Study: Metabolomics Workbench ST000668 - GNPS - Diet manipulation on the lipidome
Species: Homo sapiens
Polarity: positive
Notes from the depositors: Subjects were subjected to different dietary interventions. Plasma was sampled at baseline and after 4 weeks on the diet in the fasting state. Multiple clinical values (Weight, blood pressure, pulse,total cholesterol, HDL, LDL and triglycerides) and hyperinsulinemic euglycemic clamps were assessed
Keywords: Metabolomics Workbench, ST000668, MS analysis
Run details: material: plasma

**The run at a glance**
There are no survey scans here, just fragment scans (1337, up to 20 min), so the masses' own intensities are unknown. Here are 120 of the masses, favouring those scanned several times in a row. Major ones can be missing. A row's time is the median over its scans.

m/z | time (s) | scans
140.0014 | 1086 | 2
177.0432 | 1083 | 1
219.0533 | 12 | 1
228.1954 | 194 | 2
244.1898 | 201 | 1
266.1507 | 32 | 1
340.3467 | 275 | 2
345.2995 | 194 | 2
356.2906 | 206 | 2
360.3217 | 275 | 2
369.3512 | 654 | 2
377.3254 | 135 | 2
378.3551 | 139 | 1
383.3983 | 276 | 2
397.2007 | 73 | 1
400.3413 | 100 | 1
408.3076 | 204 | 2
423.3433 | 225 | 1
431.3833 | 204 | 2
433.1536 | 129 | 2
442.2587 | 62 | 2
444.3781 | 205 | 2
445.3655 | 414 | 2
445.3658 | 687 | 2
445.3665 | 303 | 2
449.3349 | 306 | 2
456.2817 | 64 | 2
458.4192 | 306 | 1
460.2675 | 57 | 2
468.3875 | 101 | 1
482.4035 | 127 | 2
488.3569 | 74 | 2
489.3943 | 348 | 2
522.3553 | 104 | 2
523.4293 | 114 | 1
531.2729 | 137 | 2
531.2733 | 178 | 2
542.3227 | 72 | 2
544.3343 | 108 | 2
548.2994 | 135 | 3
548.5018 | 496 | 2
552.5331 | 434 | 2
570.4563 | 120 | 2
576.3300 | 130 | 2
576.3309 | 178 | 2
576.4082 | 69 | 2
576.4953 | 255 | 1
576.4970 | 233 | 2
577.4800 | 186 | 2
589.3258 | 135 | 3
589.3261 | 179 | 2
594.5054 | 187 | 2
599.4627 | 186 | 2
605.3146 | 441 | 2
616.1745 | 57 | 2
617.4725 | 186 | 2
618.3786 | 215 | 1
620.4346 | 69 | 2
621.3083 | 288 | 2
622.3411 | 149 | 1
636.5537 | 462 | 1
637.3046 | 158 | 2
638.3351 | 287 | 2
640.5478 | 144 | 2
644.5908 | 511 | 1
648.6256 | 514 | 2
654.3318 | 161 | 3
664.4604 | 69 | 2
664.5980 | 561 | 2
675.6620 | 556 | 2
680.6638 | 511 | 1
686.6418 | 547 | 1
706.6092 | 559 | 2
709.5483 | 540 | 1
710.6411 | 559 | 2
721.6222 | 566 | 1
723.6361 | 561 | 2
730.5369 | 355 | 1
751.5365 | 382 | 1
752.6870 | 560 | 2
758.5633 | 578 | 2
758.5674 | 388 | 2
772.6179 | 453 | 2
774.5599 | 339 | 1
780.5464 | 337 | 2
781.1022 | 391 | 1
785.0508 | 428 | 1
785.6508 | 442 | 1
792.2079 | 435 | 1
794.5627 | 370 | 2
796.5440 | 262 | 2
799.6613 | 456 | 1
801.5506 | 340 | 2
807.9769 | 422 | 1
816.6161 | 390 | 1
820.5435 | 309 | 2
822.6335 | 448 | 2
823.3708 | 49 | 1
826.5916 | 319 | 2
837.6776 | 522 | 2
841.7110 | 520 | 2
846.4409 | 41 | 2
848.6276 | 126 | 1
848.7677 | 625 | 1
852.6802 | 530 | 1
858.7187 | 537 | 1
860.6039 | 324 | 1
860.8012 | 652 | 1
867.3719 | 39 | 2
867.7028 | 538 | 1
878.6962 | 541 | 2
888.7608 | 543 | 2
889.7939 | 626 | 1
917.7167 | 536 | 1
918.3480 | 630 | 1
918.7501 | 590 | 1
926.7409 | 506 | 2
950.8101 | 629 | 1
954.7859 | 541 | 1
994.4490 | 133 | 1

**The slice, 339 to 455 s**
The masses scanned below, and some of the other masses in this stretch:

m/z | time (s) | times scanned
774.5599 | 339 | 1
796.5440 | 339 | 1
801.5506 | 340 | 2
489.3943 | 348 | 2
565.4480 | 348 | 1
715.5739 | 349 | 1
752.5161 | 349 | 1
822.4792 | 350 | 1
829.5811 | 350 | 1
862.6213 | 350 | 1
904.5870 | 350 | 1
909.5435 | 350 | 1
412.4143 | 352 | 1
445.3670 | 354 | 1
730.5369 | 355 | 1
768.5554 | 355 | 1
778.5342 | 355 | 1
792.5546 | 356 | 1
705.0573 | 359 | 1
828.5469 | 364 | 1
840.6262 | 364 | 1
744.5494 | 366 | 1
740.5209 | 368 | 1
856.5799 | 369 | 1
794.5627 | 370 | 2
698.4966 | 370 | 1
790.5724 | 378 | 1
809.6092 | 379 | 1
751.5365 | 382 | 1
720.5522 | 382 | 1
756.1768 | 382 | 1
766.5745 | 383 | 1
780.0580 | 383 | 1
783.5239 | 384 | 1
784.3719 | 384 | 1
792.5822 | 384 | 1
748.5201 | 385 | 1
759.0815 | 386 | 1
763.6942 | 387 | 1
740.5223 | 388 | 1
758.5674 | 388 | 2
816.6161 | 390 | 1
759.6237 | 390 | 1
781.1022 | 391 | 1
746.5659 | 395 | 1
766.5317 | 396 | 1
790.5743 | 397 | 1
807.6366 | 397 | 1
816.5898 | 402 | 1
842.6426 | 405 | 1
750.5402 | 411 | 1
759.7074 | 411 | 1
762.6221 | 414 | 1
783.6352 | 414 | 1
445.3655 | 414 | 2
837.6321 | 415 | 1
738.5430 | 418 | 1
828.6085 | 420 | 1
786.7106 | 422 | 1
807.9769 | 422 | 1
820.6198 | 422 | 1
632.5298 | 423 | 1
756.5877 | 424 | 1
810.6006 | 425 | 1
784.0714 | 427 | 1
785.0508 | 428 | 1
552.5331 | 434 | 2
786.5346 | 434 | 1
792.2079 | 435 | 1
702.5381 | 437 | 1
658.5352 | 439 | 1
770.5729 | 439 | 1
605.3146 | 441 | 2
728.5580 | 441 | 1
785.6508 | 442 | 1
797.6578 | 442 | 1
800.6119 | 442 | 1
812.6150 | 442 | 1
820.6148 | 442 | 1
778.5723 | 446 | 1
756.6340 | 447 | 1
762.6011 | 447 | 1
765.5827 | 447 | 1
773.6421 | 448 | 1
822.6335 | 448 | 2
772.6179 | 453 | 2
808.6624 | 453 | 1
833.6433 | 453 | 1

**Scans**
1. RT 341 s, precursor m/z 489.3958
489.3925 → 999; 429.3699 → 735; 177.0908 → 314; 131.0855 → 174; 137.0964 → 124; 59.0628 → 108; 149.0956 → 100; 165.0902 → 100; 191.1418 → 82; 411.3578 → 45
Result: Assigned product ions: 429.3699 C29H49O2+, 177.0908 C11H13O2+, 137.0964 C9H13O+, 131.0855 C10H11+. Composition C31H53O4+; not identified further.

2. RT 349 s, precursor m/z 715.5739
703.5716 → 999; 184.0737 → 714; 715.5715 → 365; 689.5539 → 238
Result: Likely the lipid SM 35:2;O2 (C40H79N2O6P, [M+H]+).

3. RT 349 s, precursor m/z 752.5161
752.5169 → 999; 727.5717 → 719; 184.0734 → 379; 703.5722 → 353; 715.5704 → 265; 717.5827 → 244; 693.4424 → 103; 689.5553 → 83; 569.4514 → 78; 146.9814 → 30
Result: Neutral losses: C3H9N to 693.4424. Best ion formula, uncertain: C40H76NNaO8P+. This ion alone may not settle the call. Much of the strong signal is not assigned to this ion.

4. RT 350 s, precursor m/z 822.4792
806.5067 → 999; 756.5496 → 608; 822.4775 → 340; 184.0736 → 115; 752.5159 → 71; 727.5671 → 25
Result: Best ion formula, uncertain: C48H69KN3O6+. This ion alone may not settle the call. Much of the strong signal is not assigned to this ion.

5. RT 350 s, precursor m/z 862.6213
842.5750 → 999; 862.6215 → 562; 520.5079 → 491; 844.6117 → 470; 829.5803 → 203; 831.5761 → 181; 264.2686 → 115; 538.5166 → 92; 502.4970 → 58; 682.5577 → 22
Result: Neutral losses: H2O to 844.6117. Composition C46H88NO13+; not identified further. This scan alone may not settle the call.

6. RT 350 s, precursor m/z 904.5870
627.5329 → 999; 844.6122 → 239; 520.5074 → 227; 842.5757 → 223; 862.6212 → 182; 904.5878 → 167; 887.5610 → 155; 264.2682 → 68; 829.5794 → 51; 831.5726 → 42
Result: Fragment formulas: 627.5329 C41H71O4+, 520.5074 C34H66NO2+. Composition C47H87NO13P+; not identified further. Likely class: Glycerophospholipids.

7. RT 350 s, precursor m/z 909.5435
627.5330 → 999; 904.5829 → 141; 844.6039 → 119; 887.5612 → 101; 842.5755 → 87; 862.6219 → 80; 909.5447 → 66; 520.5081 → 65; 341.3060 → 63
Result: Lipid PI 38:4 (C47H83O13P, [M+Na]+); chains and positions are not fixed. This ion alone may not settle the call.

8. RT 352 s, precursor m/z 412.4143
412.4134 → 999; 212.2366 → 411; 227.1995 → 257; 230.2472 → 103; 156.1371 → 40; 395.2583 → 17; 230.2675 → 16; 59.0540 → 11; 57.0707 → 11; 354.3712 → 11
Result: Peaks explained: 227.1995 C14H27O2+, 212.2366 C14H30N+. Likely formula C26H53NO2 ([M+H]+, ion C26H54NO2+). Likely class: Fatty Acyls.
Ranked candidates for C26H53NO2 [M+H]+:
14% CCCCCCCCCCCCNCCOC(=O)CCCCCCCCCCC (in silico)
86% not listed

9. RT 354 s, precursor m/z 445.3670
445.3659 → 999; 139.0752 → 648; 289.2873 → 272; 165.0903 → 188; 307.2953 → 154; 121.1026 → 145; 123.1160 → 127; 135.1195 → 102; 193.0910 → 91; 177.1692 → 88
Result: Composition C29H49O3+; not identified further. This scan alone may not settle the call.
Ranked candidates for C29H48O3 [M+H]+:
7% CC(=CCC1=C(C)C(=O)C2(C)OC2(C)C1=O)CCCC(C)CCCC(C)CCCC(C)C
3% Cc1c(C)c2c(c(C=O)c1O)CCC(C)(CCCC(C)CCCC(C)CCCC(C)C)O2
90% not listed

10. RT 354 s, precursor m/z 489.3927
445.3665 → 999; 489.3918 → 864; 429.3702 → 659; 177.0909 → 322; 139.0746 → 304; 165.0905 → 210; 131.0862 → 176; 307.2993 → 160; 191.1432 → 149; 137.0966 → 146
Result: Fragment formulas: 445.3665 C29H49O3+, 429.3702 C29H49O2+. Composition C31H53O4+; not identified further.

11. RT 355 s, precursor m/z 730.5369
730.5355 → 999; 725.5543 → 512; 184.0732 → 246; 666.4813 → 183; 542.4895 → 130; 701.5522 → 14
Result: Best ion formula, uncertain: C40H77NO8P+.

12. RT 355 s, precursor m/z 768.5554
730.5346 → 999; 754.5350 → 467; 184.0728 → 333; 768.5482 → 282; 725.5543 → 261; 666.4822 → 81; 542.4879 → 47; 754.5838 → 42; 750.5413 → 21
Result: Neutral losses: HNCO to 725.5543. Likely formula C43H78NO8P ([M+H]+, ion C43H79NO8P+). This scan alone may not settle the call.

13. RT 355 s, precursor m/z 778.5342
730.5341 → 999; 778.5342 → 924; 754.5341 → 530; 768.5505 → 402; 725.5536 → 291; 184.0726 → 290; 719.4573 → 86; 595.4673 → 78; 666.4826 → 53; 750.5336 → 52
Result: Fragment formulas: 666.4826 C38H69NO6P+, 595.4673 C32H68O7P+, 184.0726 C5H15NO4P+. Best ion formula, uncertain: C44H77NO8P+.

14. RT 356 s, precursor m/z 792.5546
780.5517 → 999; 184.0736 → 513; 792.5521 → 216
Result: Likely formula C45H78NO8P ([M+H]+, ion C45H79NO8P+). This scan alone may not settle the call.

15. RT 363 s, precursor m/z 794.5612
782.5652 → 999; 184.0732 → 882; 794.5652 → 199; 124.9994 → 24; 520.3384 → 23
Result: Likely formula C45H80NO8P ([M+H]+, ion C45H81NO8P+). Likely class: Glycerophospholipids.

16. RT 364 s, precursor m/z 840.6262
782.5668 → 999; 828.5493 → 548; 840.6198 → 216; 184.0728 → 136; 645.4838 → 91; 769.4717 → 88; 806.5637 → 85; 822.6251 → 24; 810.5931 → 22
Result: Best ion formula, uncertain: C47H88N2O8P+.

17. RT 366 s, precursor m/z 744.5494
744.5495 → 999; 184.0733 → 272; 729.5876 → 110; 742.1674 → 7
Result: Likely formula C41H78NO8P ([M+H]+, ion C41H79NO8P+). Likely class: Glycerophospholipids.

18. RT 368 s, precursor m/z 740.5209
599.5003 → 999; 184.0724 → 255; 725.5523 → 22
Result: Fragments: 599.5003 C39H67O4+, 184.0724 C5H15NO4P+. Composition C41H75NO8P+; not identified further. Likely class: Glycerophospholipids.

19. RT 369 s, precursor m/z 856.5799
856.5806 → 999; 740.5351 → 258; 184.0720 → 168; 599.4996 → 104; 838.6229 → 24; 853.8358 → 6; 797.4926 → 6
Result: Peaks explained: 740.5351 C45H75NO5P+, 599.4996 C39H67O4+. Level 3: PC 42:9 | C50H82NO8P | [M+H]+.

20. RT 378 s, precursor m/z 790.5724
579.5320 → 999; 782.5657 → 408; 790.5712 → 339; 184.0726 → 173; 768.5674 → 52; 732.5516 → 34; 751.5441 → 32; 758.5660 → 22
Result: Likely the lipid PC O-38:7 (C46H80NO7P, [M+H]+). This scan alone may not settle the call.

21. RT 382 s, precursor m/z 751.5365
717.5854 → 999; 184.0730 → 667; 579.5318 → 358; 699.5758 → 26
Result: Fragments: 579.5318 C37H71O4+, 184.0730 C5H15NO4P+. Best ion formula, uncertain: C42H76N2O7P+.

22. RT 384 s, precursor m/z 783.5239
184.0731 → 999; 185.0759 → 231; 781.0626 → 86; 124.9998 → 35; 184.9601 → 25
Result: Likely the lipid PC 34:6;O (C42H72NO9P, [M+NH4]+).

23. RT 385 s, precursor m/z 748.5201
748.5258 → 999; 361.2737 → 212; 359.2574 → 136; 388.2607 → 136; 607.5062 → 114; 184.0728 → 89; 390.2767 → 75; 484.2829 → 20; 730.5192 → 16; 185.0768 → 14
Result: Fragment formulas: 388.2607 C20H39NO4P+, 361.2737 C23H37O3+, 359.2574 C23H35O3+. Composition C43H75NO7P+; not identified further. Likely class: Glycerophospholipids.

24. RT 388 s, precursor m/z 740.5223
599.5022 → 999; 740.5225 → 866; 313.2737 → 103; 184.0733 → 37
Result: Peaks explained: 599.5022 C39H67O4+, 313.2737 C19H37O3+. Composition C41H75NO8P+; not identified further. Likely class: Glycerophospholipids.

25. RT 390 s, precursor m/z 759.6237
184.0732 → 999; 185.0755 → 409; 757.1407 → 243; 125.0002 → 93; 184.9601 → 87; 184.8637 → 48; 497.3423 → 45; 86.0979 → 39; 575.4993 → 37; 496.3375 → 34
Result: Best ion formula, uncertain: C43H86N2O6P+. What was isolated is the M+2 isotope of that ion.

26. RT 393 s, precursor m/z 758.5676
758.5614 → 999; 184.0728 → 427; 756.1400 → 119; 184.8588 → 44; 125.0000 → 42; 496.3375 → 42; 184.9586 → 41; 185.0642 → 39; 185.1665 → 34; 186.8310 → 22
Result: Peaks explained: 496.3375 C24H51NO7P+, 184.0728 C5H15NO4P+, 125.0000 C2H6O4P+. phosphatidylcholine; PC 34:2; C42H80NO8P; [M+H]+.

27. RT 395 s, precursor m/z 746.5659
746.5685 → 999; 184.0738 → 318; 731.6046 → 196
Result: Likely formula C41H80NO8P ([M+H]+, ion C41H81NO8P+). Likely class: Glycerophospholipids.

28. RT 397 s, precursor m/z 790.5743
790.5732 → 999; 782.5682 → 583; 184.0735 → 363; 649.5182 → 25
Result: ether phosphatidylcholine; PC O-38:7; C46H80NO7P; [M+H]+.

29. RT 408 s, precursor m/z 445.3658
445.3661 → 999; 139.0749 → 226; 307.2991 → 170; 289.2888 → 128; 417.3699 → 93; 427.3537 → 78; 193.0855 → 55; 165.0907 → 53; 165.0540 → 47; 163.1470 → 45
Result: Peaks explained: 307.2991 C21H39O+, 289.2888 C21H37+, 193.0855 C11H13O3+, 139.0749 C8H11O2+. Composition C29H49O3+; not identified further.

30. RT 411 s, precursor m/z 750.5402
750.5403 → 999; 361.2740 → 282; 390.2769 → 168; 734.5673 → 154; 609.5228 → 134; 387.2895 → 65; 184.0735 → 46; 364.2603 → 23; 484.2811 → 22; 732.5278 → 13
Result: Fragment formulas: 387.2895 C25H39O3+, 364.2603 C18H39NO4P+, 361.2740 C23H37O3+, 184.0735 C5H15NO4P+. Composition C43H77NO7P+; not identified further. Likely class: Glycerophospholipids.

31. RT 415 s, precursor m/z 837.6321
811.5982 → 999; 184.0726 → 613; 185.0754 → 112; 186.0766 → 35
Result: Best ion formula, uncertain: C44H90N2O10P+.

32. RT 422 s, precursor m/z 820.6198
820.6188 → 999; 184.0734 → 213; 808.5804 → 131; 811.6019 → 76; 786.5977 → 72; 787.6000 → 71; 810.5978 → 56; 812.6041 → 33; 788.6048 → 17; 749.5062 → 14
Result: Lipid: PC O-40:6 (C48H86NO7P, [M+H]+).

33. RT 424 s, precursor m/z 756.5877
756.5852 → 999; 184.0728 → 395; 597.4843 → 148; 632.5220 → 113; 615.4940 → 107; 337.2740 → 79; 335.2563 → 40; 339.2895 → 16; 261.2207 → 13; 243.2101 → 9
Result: Fragments: 597.4843 C32H70O7P+, 184.0728 C5H15NO4P+. Best ion formula, uncertain: C43H83NO7P+. Likely class: Glycerophospholipids.

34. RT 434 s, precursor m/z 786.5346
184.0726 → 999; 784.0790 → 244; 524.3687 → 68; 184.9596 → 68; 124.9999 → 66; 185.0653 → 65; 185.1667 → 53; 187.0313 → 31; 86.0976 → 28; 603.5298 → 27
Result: Fragment formulas: 524.3687 C26H55NO7P+, 184.0726 C5H15NO4P+. Tentatively the lipid PC O-38:9 (C46H76NO7P, [M+H]+).

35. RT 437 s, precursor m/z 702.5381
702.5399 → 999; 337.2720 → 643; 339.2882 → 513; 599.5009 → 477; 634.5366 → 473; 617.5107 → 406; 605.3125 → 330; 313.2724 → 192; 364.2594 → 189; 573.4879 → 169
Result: Peaks explained: 339.2882 C21H39O3+, 337.2720 C21H37O3+. Lipid PE O-34:2 (C39H76NO7P, [M+H]+); chains and positions are not fixed.

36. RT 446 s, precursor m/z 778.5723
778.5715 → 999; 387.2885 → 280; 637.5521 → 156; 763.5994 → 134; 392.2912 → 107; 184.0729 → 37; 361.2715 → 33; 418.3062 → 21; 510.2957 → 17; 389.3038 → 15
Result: Fragments: 392.2912 C20H43NO4P+, 387.2885 C25H39O3+, 361.2715 C23H37O3+, 184.0729 C5H15NO4P+. Composition C45H81NO7P+; not identified further. Likely class: Glycerophospholipids.

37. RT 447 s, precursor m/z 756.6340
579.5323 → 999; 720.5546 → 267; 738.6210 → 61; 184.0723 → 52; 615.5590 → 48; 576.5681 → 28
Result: Best ion formula, uncertain: C44H86NO8+. This scan alone may not settle the call.

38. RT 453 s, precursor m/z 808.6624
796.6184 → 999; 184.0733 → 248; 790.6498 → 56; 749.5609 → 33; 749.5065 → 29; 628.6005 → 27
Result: Best ion formula, uncertain: C48H90NO8+. Much of the strong signal is not assigned to this ion.

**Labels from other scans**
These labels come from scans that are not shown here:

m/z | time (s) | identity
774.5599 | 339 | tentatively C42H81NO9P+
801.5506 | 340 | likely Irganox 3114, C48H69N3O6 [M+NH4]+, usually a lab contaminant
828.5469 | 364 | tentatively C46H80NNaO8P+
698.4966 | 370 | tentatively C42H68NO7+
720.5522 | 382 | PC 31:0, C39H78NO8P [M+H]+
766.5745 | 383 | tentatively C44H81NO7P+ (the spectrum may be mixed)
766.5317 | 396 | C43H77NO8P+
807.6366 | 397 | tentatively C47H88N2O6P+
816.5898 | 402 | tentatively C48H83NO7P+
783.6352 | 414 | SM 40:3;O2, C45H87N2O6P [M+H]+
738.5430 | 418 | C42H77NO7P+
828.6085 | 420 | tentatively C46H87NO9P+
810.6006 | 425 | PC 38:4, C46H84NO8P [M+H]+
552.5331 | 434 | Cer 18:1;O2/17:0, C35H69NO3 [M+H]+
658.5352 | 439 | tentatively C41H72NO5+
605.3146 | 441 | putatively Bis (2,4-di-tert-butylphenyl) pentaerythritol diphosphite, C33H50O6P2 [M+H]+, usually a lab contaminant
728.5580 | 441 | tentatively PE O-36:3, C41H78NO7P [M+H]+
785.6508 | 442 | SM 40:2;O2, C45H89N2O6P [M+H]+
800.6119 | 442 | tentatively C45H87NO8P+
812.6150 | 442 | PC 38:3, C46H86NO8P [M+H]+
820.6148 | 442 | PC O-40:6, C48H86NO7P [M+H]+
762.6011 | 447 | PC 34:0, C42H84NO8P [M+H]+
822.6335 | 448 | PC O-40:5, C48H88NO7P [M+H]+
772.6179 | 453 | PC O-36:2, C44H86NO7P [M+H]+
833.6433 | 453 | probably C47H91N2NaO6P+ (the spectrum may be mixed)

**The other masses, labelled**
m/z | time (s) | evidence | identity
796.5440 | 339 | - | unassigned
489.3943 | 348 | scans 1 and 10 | C31H53O4+
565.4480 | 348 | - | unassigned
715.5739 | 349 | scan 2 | likely SM 35:2;O2, C40H79N2O6P [M+H]+
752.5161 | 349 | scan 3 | tentatively C40H76NNaO8P+ (the spectrum may be mixed)
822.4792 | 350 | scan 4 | tentatively C48H69KN3O6+ (the spectrum may be mixed)
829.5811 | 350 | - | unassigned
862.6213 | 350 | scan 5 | probably C46H88NO13+
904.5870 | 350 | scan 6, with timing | probably [M+NH4]+ of the molecule that gives 909.5435 (likely PI 38:4)
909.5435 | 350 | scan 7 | likely PI 38:4, C47H83O13P [M+Na]+
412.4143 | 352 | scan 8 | probably C26H53NO2 [M+H]+
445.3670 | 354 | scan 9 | probably C29H49O3+
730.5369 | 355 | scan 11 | tentatively C40H77NO8P+
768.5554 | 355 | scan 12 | probably C43H78NO8P [M+H]+
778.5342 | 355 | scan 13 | tentatively C44H77NO8P+
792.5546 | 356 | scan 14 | probably C45H78NO8P [M+H]+
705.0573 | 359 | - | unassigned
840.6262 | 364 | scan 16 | perhaps an isotope peak of C47H88N2O8P+
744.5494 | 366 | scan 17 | probably C41H78NO8P [M+H]+
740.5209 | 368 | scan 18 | C41H75NO8P+
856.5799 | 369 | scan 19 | PC 42:9, C50H82NO8P [M+H]+
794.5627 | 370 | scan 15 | probably C45H80NO8P [M+H]+
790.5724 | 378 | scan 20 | likely PC O-38:7, C46H80NO7P [M+H]+
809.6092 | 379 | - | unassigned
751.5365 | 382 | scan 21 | tentatively C42H76N2O7P+
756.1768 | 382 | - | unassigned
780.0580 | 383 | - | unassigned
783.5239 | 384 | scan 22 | likely PC 34:6;O, C42H72NO9P [M+NH4]+
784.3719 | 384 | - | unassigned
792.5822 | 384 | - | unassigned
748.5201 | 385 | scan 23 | C43H75NO7P+
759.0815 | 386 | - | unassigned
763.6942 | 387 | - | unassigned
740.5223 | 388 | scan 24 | C41H75NO8P+
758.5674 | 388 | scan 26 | PC 34:2, C42H80NO8P [M+H]+
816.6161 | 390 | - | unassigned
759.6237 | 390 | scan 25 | perhaps an isotope peak of C43H86N2O6P+
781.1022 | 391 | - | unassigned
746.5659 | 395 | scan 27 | probably C41H80NO8P [M+H]+
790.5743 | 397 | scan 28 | PC O-38:7, C46H80NO7P [M+H]+
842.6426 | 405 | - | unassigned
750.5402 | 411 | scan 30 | C43H77NO7P+
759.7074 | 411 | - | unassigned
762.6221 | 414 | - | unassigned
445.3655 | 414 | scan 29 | C29H49O3+
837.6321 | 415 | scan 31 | tentatively C44H90N2O10P+
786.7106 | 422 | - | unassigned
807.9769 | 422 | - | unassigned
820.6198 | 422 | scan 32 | PC O-40:6, C48H86NO7P [M+H]+
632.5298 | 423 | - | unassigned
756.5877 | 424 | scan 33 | tentatively C43H83NO7P+
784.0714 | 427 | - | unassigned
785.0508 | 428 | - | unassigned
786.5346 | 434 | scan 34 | tentatively PC O-38:9, C46H76NO7P [M+H]+
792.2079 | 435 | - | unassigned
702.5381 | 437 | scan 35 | PE O-34:2, C39H76NO7P [M+H]+
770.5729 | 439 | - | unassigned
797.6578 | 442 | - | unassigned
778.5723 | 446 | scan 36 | C45H81NO7P+
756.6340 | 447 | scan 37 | tentatively C44H86NO8+
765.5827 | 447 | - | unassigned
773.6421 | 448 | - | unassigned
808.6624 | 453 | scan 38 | tentatively C48H90NO8+ (the spectrum may be mixed)

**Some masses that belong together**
- At 350 s, 2 masses probably come from one molecule, likely PI 38:4 (C47H83O13P): 909.5435 [M+Na]+ and 904.5870 [M+NH4]+.